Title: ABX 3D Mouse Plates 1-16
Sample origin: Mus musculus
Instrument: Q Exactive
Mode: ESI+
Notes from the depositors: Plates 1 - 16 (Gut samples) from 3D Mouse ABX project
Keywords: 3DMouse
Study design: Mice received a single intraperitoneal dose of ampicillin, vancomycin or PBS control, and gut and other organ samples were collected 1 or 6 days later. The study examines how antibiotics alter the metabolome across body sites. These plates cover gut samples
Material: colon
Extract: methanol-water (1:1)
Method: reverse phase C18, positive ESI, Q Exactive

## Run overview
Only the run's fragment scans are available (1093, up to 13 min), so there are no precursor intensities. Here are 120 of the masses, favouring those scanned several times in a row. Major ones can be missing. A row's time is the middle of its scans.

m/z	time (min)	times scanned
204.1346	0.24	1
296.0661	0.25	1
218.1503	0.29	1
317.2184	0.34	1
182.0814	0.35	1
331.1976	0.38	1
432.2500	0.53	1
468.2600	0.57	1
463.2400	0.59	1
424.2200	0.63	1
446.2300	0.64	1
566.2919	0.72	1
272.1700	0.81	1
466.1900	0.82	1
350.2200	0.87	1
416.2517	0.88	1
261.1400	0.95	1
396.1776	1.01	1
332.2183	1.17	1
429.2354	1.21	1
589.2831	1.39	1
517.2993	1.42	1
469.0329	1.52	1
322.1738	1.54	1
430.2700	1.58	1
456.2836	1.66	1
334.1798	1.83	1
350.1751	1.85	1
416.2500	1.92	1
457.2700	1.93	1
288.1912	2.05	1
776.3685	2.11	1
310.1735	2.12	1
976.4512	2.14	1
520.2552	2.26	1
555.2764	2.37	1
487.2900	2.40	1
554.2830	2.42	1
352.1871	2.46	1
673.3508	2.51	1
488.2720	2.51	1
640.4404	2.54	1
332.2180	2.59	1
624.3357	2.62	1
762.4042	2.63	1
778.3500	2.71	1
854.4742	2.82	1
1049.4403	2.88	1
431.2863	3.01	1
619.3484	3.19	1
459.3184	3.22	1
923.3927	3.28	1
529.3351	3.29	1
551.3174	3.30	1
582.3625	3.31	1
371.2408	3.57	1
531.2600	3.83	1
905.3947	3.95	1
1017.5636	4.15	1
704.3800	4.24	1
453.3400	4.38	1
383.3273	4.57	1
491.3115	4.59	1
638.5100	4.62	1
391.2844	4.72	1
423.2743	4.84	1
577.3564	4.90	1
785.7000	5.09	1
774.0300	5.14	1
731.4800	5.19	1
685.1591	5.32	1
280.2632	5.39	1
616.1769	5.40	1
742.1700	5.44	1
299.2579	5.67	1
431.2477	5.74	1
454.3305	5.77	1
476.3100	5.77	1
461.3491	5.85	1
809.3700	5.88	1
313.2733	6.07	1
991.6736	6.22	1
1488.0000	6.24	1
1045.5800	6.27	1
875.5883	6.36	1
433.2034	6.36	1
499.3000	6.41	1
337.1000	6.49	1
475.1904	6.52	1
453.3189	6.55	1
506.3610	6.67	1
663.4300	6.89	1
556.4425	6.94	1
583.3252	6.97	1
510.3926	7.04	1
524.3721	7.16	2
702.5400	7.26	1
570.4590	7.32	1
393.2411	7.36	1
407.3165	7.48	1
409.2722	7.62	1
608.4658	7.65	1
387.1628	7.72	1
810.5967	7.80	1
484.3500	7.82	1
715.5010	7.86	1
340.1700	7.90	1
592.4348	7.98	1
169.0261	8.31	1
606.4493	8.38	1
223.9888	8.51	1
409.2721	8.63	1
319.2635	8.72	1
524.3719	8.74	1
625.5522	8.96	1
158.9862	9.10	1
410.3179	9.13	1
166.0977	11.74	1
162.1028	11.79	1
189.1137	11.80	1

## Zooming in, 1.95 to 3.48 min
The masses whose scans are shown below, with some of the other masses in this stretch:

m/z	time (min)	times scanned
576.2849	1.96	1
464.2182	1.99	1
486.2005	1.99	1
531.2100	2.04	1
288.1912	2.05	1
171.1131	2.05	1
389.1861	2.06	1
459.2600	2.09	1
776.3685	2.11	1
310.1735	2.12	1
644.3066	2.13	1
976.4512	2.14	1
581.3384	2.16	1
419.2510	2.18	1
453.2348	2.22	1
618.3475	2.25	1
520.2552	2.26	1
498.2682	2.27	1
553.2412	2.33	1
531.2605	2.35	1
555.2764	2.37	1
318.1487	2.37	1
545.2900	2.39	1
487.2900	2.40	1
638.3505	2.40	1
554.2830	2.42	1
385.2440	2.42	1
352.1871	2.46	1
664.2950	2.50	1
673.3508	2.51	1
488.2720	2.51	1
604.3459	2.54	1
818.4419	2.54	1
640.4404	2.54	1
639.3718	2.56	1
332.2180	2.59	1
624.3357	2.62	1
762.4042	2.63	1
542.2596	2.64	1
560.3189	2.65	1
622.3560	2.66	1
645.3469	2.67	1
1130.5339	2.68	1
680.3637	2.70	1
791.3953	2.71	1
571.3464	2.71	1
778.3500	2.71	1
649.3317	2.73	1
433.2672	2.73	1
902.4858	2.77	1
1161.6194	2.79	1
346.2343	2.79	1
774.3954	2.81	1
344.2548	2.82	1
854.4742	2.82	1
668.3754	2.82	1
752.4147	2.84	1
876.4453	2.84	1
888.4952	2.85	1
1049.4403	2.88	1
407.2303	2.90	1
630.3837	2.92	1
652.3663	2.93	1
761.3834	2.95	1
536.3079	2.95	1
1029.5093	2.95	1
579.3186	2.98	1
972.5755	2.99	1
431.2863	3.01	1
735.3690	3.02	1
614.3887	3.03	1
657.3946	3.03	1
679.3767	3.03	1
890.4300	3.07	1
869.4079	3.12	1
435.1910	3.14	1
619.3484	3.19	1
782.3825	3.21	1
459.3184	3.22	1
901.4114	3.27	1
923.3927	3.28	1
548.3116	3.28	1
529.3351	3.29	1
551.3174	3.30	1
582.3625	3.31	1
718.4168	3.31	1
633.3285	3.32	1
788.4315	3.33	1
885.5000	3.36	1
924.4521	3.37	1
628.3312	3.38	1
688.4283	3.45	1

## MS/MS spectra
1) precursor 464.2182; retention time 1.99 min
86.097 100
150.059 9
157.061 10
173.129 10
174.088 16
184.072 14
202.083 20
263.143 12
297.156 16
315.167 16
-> Likely formula C18H33N5O7S ([M+H]+, ion C18H34N5O7S+). Confidence 0.84. Class: Polypeptides.
Fragment ions: 315.167 C13H23N4O5+; 297.156 C13H21N4O4+; 263.143 C11H23N2O3S+; 202.083 C7H12N3O4+; 174.088 C6H12N3O3+; 173.129 C8H17N2O2+; 157.061 C6H9N2O3+; 150.059 C5H12NO2S+; 86.097 C5H12N+
Ranked candidates for C18H33N5O7S [M+H]+: CCC(C)C(NC(=O)C(CO)NC(=O)C(N)CC(N)=O)C(=O)NC(CCSC)C(=O)O (in silico) 10%; CSCCC(NC(=O)C(CC(C)C)NC(=O)C(CO)NC(=O)C(N)CC(N)=O)C(=O)O (in silico) 6%; none of these 84%

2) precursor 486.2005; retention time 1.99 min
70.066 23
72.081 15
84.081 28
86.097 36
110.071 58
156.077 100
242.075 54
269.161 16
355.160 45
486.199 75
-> Appears at about the same time as scan 1, and the two masses fit one molecule, C18H33N5O7S, as [M+H]+ there and [M+Na]+ here. That would make the ion C18H33N5NaO7S+.
Fragment ions: 486.199 C18H33N5NaO7S+ precursor; 355.160 C13H24N4NaO6+; 269.161 C12H21N4O3+; 156.077 C6H10N3O2+; 110.071 C5H8N3+; 86.097 C5H12N+; 84.081 C5H10N+; 72.081 C4H10N+; 70.066 C4H8N+

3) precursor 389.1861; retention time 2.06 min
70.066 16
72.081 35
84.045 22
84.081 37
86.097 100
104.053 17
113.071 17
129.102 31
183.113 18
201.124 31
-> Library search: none. Tentative formulas, best first: C24H25N2O3+ 0.85; C16H29N4O5S+ 0.14. The first would be C24H24N2O3 as [M+H]+. Assuming C24H25N2O3+: fragment formulas: 201.124 C9H17N2O3+, 183.113 C9H15N2O2+, 113.071 C5H9N2O+, 86.097 C5H12N+, 84.081 C5H10N+, 84.045 C4H6NO+, 72.081 C4H10N+, 70.066 C4H8N+.

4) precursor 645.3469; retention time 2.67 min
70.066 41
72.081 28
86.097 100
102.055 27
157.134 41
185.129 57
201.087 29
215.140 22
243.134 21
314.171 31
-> Likely formula C28H48N6O11 ([M+H]+, ion C28H49N6O11+). Confidence 0.73.
Fragment ions: 314.171 C14H24N3O5+; 243.134 C11H19N2O4+; 215.140 C10H19N2O3+; 201.087 C8H13N2O4+; 185.129 C9H17N2O2+; 157.134 C8H17N2O+; 102.055 C4H8NO2+; 86.097 C5H12N+; 72.081 C4H10N+; 70.066 C4H8N+

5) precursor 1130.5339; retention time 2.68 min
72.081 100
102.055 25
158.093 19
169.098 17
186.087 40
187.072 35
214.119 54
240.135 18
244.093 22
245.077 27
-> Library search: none. Formula: undetermined. Fragments with one fitting formula: 169.098 C8H13N2O2+, 158.093 C6H12N3O2+, 102.055 C4H8NO2+, 72.081 C4H10N+.

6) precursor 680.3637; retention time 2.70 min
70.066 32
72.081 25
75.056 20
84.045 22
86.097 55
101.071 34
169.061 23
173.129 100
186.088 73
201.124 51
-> Best ion formula, uncertain: C31H50N7O10+. Confidence 0.69.
Fragment ions: 201.124 C9H17N2O3+; 186.088 C7H12N3O3+; 173.129 C8H17N2O2+; 169.061 C7H9N2O3+; 101.071 C4H9N2O+; 86.097 C5H12N+; 84.045 C4H6NO+; 75.056 C2H7N2O+; 72.081 C4H10N+; 70.066 C4H8N+

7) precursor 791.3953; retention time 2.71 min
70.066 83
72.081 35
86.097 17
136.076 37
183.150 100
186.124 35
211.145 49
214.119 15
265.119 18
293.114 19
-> Likely formula C36H54N8O12 ([M+H]+, ion C36H55N8O12+). Confidence 0.81.
Fragment ions: 293.114 C14H17N2O5+; 265.119 C13H17N2O4+; 214.119 C9H16N3O3+; 211.145 C11H19N2O2+; 186.124 C8H16N3O2+; 183.150 C10H19N2O+; 136.076 C8H10NO+; 86.097 C5H12N+; 72.081 C4H10N+; 70.066 C4H8N+

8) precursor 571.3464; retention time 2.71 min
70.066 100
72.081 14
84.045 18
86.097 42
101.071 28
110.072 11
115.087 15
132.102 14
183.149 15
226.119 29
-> Best ion formula, uncertain: C26H47N6O8+. Confidence 0.69.
Fragment ions: 226.119 C10H16N3O3+; 183.149 C10H19N2O+; 132.102 C6H14NO2+; 115.087 C5H11N2O+; 110.072 C5H8N3+; 101.071 C4H9N2O+; 86.097 C5H12N+; 84.045 C4H6NO+; 72.081 C4H10N+; 70.066 C4H8N+

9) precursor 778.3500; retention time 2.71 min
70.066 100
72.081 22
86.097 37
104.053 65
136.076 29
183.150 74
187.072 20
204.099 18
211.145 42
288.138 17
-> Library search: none. Formula: undetermined. Fragments with one fitting formula: 136.076 C8H10NO+, 86.097 C5H12N+, 72.081 C4H10N+, 70.066 C4H8N+.

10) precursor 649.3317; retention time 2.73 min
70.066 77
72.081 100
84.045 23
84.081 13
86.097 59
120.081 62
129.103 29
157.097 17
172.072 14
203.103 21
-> Likely formula C29H44N8O9 ([M+H]+, ion C29H45N8O9+). Confidence 0.83.
Fragment ions: 203.103 C8H15N2O4+; 172.072 C6H10N3O3+; 157.097 C7H13N2O2+; 120.081 C8H10N+; 86.097 C5H12N+; 84.081 C5H10N+; 84.045 C4H6NO+; 72.081 C4H10N+; 70.066 C4H8N+

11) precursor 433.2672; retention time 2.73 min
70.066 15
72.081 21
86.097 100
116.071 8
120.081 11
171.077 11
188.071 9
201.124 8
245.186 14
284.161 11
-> Best ion formula, uncertain: C19H37N4O7+. Confidence 0.69.
Fragment ions: 284.161 C13H22N3O4+; 245.186 C12H25N2O3+; 201.124 C9H17N2O3+; 188.071 C11H10NO2+; 171.077 C7H11N2O3+; 120.081 C8H10N+; 116.071 C5H10NO2+; 86.097 C5H12N+; 72.081 C4H10N+; 70.066 C4H8N+

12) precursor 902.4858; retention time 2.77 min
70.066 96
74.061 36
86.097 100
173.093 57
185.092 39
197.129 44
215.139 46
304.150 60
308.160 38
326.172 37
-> Best ion formula, uncertain: C39H68N9O15+. Confidence 0.66.
Fragment ions: 308.160 C15H22N3O4+; 215.139 C10H19N2O3+; 197.129 C10H17N2O2+; 185.092 C8H13N2O3+; 173.093 C7H13N2O3+; 86.097 C5H12N+; 74.061 C3H8NO+; 70.066 C4H8N+

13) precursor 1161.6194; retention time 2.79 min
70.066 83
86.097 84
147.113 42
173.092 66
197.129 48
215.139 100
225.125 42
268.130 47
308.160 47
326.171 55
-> Best ion formula, uncertain: C50H89N12O17S+. Confidence 0.53.
Fragment ions: 326.171 C15H24N3O5+; 308.160 C15H22N3O4+; 215.139 C10H19N2O3+; 173.092 C7H13N2O3+; 147.113 C6H15N2O2+; 86.097 C5H12N+; 70.066 C4H8N+

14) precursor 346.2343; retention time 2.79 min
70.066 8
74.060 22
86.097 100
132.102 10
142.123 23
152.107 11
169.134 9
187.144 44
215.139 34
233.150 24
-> Likely formula C16H31N3O5 ([M+H]+, ion C16H32N3O5+). Confidence 0.97. Class: Polypeptides.
Fragment ions: 233.150 C10H21N2O4+; 215.139 C10H19N2O3+; 187.144 C9H19N2O2+; 169.134 C9H17N2O+; 152.107 C9H14NO+; 142.123 C8H16NO+; 132.102 C6H14NO2+; 86.097 C5H12N+; 74.060 C3H8NO+; 70.066 C4H8N+
Ranked candidates for C16H31N3O5 [M+H]+: Thr-Ile-Ile, CCC(C)C(NC(=O)C(NC(=O)C(N)C(C)O)C(C)CC)C(=O)O 13%; Thr-Ile-Leu, CCC(C)C(NC(=O)C(N)C(C)O)C(=O)NC(CC(C)C)C(=O)O 7%; Thr-Leu-Ile, CCC(C)C(NC(=O)C(CC(C)C)NC(=O)C(N)C(C)O)C(=O)O 5%; none of these 75%

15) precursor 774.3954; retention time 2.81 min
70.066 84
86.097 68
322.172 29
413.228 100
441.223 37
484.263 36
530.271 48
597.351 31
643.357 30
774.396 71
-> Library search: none. Formula: undetermined. Fragments with one fitting formula: 86.097 C5H12N+, 70.066 C4H8N+.

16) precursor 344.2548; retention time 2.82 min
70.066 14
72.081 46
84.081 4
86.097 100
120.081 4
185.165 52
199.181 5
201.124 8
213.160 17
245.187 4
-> Likely formula C17H33N3O4 ([M+H]+, ion C17H34N3O4+). Confidence 0.98. Class: Polypeptides.
Fragment ions: 245.187 C12H25N2O3+ loss of C5H9NO; 213.160 C11H21N2O2+; 201.124 C9H17N2O3+; 199.181 C11H23N2O+; 185.165 C10H21N2O+; 120.081 C8H10N+; 86.097 C5H12N+; 84.081 C5H10N+; 72.081 C4H10N+; 70.066 C4H8N+
Ranked candidates for C17H33N3O4 [M+H]+: Val-Ile-Ile, CCC(C)C(NC(=O)C(NC(=O)C(N)C(C)C)C(C)CC)C(=O)O 6%; Val-Ile-Leu, CCC(C)C(NC(=O)C(N)C(C)C)C(=O)NC(CC(C)C)C(=O)O 4%; Val-Leu-Ile, CCC(C)C(NC(=O)C(CC(C)C)NC(=O)C(N)C(C)C)C(=O)O 3%; none of these 87%

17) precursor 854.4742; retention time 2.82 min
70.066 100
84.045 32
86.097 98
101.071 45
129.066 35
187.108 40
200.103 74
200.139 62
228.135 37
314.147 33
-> Likely formula C37H63N11O12 ([M+H]+, ion C37H64N11O12+). Confidence 0.88.
Fragment ions: 314.147 C12H20N5O5+; 228.135 C10H18N3O3+; 200.139 C9H18N3O2+; 200.103 C8H14N3O3+; 187.108 C8H15N2O3+; 129.066 C5H9N2O2+; 101.071 C4H9N2O+; 86.097 C5H12N+; 84.045 C4H6NO+; 70.066 C4H8N+

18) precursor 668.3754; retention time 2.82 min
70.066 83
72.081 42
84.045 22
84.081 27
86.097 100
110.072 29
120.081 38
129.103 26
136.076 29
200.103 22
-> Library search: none. Formula: undetermined. Fragments with one fitting formula: 136.076 C8H10NO+, 120.081 C8H10N+, 110.072 C5H8N3+, 86.097 C5H12N+, 84.081 C5H10N+, 84.045 C4H6NO+, 72.081 C4H10N+, 70.066 C4H8N+.

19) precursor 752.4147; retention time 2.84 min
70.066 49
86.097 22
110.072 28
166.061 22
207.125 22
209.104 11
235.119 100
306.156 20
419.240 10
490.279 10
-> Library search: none. Formula: undetermined. Fragments with one fitting formula: 110.072 C5H8N3+, 86.097 C5H12N+, 70.066 C4H8N+.

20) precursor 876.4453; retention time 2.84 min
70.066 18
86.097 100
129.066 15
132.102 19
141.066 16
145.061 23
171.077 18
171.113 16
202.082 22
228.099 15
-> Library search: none. Formula: undetermined. Fragments with one fitting formula: 171.113 C8H15N2O2+, 171.077 C7H11N2O3+, 145.061 C5H9N2O3+, 141.066 C6H9N2O2+, 132.102 C6H14NO2+, 129.066 C5H9N2O2+, 86.097 C5H12N+, 70.066 C4H8N+.

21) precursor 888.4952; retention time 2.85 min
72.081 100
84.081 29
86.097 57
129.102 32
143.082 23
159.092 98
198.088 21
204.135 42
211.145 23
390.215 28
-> Best ion formula, uncertain: C41H66N11O11+. Confidence 0.65.
Fragment ions: 211.145 C11H19N2O2+; 204.135 C8H18N3O3+; 198.088 C8H12N3O3+; 159.092 C10H11N2+; 143.082 C6H11N2O2+; 86.097 C5H12N+; 84.081 C5H10N+; 72.081 C4H10N+

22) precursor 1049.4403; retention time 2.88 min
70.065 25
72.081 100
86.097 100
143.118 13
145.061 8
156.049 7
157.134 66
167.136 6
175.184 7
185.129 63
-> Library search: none. Formula: undetermined. Fragments with one fitting formula: 157.134 C8H17N2O+, 145.061 C5H9N2O3+, 143.118 C7H15N2O+, 86.097 C5H12N+, 72.081 C4H10N+, 70.065 C4H8N+.

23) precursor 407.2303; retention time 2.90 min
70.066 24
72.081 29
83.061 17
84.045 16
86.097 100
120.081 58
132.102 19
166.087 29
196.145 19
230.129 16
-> Tentatively Gln-Ile-Phe, CCC(C)C(NC(=O)C(N)CCC(N)=O)C(=O)NC(Cc1ccccc1)C(=O)O or a related isomer (C20H30N4O5, [M+H]+). Confidence 0.52. Class: Polypeptides.
Fragment ions: 230.129 C13H16N3O+; 196.145 C10H18N3O+; 166.087 C9H12NO2+; 132.102 C6H14NO2+; 120.081 C8H10N+; 86.097 C5H12N+; 84.045 C4H6NO+; 83.061 C4H7N2+; 72.081 C4H10N+; 70.066 C4H8N+
Ranked candidates for C20H30N4O5 [M+H]+: Gln-Ile-Phe, CCC(C)C(NC(=O)C(N)CCC(N)=O)C(=O)NC(Cc1ccccc1)C(=O)O 26%; Gln-Leu-Phe, CC(C)CC(NC(=O)C(N)CCC(N)=O)C(=O)NC(Cc1ccccc1)C(=O)O 8%; none of these 66%

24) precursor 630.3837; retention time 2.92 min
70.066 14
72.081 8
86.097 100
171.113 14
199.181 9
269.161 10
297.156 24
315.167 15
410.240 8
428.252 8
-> Likely formula C28H51N7O9 ([M+H]+, ion C28H52N7O9+). This scan alone may not settle the call. Confidence 0.79.
Fragment ions: 428.252 C19H34N5O6+; 199.181 C11H23N2O+; 171.113 C8H15N2O2+; 86.097 C5H12N+; 72.081 C4H10N+; 70.066 C4H8N+

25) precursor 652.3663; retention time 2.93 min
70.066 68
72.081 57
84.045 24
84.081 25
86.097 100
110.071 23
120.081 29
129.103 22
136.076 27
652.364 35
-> Elutes with scan 24, and together they fit one molecule, C28H51N7O9, as [M+H]+ there and [M+Na]+ here. The ion is then C28H51N7NaO9+.
Fragment ions: 652.364 C28H51N7NaO9+ precursor; 136.076 C8H10NO+; 120.081 C8H10N+; 110.071 C5H8N3+; 86.097 C5H12N+; 84.081 C5H10N+; 84.045 C4H6NO+; 72.081 C4H10N+; 70.066 C4H8N+

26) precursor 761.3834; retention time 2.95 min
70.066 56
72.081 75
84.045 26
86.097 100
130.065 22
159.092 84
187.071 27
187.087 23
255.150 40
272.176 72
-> Best ion formula, uncertain: C35H53N8O11+. Confidence 0.90. Class: Polypeptides.
Fragment ions: 272.176 C16H22N3O+; 255.150 C16H19N2O+; 187.087 C11H11N2O+; 187.071 C7H11N2O4+; 159.092 C10H11N2+; 130.065 C9H8N+; 86.097 C5H12N+; 84.045 C4H6NO+; 72.081 C4H10N+; 70.066 C4H8N+

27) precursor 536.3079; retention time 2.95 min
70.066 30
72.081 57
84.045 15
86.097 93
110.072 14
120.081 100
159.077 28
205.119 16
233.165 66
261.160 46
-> Likely formula C26H41N5O7 ([M+H]+, ion C26H42N5O7+). Confidence 0.89. Class: Carboxylic acids and derivatives.
Fragment ions: 261.160 C15H21N2O2+; 233.165 C14H21N2O+; 205.119 C8H17N2O4+; 159.077 C6H11N2O3+; 120.081 C8H10N+; 110.072 C5H8N3+; 86.097 C5H12N+; 84.045 C4H6NO+; 72.081 C4H10N+; 70.066 C4H8N+

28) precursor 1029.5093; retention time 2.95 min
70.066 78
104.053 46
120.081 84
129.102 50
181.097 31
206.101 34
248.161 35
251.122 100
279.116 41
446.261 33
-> Best ion formula, uncertain: C48H73N10O13S+. Confidence 0.72.
Fragment ions: 248.161 C10H22N3O4+; 120.081 C8H10N+; 104.053 C4H10NS+; 70.066 C4H8N+
Ranked candidates for C48H72N10O13S [M+H]+: CSCCC(N)C(=O)NC(Cc1ccccc1)C(=O)NC(C)C(=O)NC(CO)C(=O)NC(Cc1ccccc1)C(=O)N1CCCC1C(=O)NC(C(=O)NC(C(=O)NC(CCCCN)C(=O)O)C(C)O)C(C)O (in silico) 12%; none of these 88%

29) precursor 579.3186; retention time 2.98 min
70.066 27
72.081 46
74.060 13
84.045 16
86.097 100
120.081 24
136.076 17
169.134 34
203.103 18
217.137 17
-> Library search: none. Formula: undetermined. Fragments with one fitting formula: 169.134 C9H17N2O+, 136.076 C8H10NO+, 120.081 C8H10N+, 86.097 C5H12N+, 84.045 C4H6NO+, 74.060 C3H8NO+, 72.081 C4H10N+, 70.066 C4H8N+.

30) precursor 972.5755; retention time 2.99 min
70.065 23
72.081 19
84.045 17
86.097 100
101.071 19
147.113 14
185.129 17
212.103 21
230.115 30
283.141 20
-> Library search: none. Formula: undetermined. Fragments with one fitting formula: 147.113 C6H15N2O2+, 101.071 C4H9N2O+, 86.097 C5H12N+, 84.045 C4H6NO+, 72.081 C4H10N+, 70.065 C4H8N+.

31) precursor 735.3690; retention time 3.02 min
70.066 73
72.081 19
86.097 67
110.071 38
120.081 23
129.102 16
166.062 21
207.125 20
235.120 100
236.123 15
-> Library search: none. Formula: undetermined. Fragments with one fitting formula: 120.081 C8H10N+, 110.071 C5H8N3+, 86.097 C5H12N+, 72.081 C4H10N+, 70.066 C4H8N+.

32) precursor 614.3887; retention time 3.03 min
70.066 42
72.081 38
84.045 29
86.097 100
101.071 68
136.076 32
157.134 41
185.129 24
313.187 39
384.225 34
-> Tentatively CCC(C)C(NC(=O)C(NC(=O)C(C)NC(=O)C(C)N)C(C)C)C(=O)NC(CCC(N)=O)C(=O)NC(CC(C)C)C(=O)O or a related isomer (C28H51N7O8, [M+H]+). This scan alone may not settle the call. Confidence 0.51.
Fragment ions: 384.225 C17H30N5O5+; 185.129 C9H17N2O2+; 157.134 C8H17N2O+; 136.076 C8H10NO+; 101.071 C4H9N2O+; 86.097 C5H12N+; 84.045 C4H6NO+; 72.081 C4H10N+; 70.066 C4H8N+

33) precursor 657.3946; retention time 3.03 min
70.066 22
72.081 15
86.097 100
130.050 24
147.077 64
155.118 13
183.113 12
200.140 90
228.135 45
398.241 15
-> Best ion formula, uncertain: C29H53N8O9+. Confidence 0.64.
Fragment ions: 228.135 C10H18N3O3+; 200.140 C9H18N3O2+; 183.113 C9H15N2O2+; 155.118 C8H15N2O+; 147.077 C5H11N2O3+; 130.050 C5H8NO3+; 86.097 C5H12N+; 72.081 C4H10N+; 70.066 C4H8N+

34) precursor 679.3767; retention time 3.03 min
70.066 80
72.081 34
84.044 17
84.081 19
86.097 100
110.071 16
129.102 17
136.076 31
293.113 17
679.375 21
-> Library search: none. Tentative formulas, best first: C30H55N4O13+ 0.15. Fragments with one fitting formula: 136.076 C8H10NO+, 110.071 C5H8N3+, 86.097 C5H12N+, 84.081 C5H10N+, 84.044 C4H6NO+, 72.081 C4H10N+, 70.066 C4H8N+.

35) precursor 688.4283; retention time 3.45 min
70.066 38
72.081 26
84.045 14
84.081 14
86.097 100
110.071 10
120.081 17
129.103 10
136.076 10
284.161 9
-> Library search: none. Tentative formulas, best first: C36H58N5O8+ 0.17. Fragments with one fitting formula: 136.076 C8H10NO+, 120.081 C8H10N+, 110.071 C5H8N3+, 86.097 C5H12N+, 84.081 C5H10N+, 84.045 C4H6NO+, 72.081 C4H10N+, 70.066 C4H8N+.

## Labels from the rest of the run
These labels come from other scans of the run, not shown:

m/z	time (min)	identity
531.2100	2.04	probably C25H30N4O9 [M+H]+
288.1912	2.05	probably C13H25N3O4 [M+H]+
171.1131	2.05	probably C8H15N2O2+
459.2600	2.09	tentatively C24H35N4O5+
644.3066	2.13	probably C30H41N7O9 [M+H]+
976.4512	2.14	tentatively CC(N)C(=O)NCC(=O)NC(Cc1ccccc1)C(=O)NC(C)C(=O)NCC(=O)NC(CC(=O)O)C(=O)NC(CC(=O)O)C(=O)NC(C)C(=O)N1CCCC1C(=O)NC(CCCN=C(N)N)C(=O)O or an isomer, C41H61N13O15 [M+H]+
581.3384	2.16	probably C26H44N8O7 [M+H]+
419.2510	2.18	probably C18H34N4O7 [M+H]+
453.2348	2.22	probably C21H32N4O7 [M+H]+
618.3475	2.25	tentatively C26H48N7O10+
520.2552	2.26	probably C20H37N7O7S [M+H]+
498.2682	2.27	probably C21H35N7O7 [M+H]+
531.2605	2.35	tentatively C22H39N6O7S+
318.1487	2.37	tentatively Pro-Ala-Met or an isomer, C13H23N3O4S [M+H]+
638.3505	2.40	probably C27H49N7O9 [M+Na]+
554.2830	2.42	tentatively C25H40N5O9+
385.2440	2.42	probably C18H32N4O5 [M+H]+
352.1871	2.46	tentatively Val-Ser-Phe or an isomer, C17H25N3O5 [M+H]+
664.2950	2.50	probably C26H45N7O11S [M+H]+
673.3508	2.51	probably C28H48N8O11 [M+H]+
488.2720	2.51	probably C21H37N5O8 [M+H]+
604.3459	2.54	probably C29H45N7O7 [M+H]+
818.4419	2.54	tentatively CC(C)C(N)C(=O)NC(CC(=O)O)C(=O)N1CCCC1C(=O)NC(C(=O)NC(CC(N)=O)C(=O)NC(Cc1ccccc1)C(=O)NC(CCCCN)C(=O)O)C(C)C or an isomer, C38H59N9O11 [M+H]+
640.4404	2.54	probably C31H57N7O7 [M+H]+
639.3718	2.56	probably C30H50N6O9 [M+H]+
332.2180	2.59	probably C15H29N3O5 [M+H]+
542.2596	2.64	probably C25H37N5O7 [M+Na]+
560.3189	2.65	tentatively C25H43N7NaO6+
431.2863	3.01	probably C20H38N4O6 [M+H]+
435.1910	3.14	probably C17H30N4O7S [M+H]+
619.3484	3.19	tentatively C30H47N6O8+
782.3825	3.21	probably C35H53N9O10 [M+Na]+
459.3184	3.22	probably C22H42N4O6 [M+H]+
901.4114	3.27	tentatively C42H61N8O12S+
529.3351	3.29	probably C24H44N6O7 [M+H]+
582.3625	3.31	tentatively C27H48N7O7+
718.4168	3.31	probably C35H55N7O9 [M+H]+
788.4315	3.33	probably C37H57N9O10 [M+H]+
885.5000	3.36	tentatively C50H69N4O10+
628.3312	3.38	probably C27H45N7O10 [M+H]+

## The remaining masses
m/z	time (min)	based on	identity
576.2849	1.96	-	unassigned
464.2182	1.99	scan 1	probably C18H33N5O7S [M+H]+
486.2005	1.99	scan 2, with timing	probably [M+Na]+ of the molecule that gives 464.2182 (C18H33N5O7S)
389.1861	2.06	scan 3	unassigned
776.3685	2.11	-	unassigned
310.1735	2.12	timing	probably [M+Na]+ of the molecule that gives 288.1912 (C13H25N3O4)
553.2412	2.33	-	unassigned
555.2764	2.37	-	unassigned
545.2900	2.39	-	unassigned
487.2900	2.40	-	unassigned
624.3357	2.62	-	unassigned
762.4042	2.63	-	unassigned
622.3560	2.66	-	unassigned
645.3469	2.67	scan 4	probably C28H48N6O11 [M+H]+
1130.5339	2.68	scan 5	unassigned
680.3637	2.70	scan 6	tentatively C31H50N7O10+
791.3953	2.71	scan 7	probably C36H54N8O12 [M+H]+
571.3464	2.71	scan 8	tentatively C26H47N6O8+
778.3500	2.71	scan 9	unassigned
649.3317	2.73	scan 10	probably C29H44N8O9 [M+H]+
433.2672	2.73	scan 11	tentatively C19H37N4O7+
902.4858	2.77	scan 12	tentatively C39H68N9O15+
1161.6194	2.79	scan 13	tentatively C50H89N12O17S+
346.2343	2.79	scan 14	probably C16H31N3O5 [M+H]+
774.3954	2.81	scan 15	unassigned
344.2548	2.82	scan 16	probably C17H33N3O4 [M+H]+
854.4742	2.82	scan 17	probably C37H63N11O12 [M+H]+
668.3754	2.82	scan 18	unassigned
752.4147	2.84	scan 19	unassigned
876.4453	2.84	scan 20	unassigned
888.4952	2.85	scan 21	tentatively C41H66N11O11+
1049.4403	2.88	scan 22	unassigned
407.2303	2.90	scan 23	tentatively Gln-Ile-Phe or an isomer, C20H30N4O5 [M+H]+
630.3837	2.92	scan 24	probably C28H51N7O9 [M+H]+
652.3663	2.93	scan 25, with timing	probably [M+Na]+ of the molecule that gives 630.3837 (C28H51N7O9)
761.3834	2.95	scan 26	tentatively C35H53N8O11+
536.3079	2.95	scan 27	probably C26H41N5O7 [M+H]+
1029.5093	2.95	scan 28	tentatively C48H73N10O13S+
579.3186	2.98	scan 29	unassigned
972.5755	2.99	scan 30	unassigned
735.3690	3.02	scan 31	unassigned
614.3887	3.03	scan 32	tentatively CCC(C)C(NC(=O)C(NC(=O)C(C)NC(=O)C(C)N)C(C)C)C(=O)NC(CCC(N)=O)C(=O)NC(CC(C)C)C(=O)O or an isomer, C28H51N7O8 [M+H]+
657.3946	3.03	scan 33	tentatively C29H53N8O9+
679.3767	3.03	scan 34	unassigned
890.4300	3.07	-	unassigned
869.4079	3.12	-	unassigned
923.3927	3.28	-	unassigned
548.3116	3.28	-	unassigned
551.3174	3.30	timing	probably [M+Na]+ of the molecule that gives 529.3351 (C24H44N6O7)
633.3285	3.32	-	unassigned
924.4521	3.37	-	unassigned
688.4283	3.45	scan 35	unassigned

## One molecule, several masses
- At 1.99 min, 2 masses probably come from one molecule, C18H33N5O7S: 464.2182 [M+H]+ and 486.2005 [M+Na]+.
- At 2.05 min, 2 masses probably come from one molecule, C13H25N3O4: 288.1912 [M+H]+ and 310.1735 [M+Na]+.
- At 2.92 min, 2 masses probably come from one molecule, C28H51N7O9: 630.3837 [M+H]+ and 652.3663 [M+Na]+.
- At 3.29 min, 2 masses probably come from one molecule, C24H44N6O7: 529.3351 [M+H]+ and 551.3174 [M+Na]+.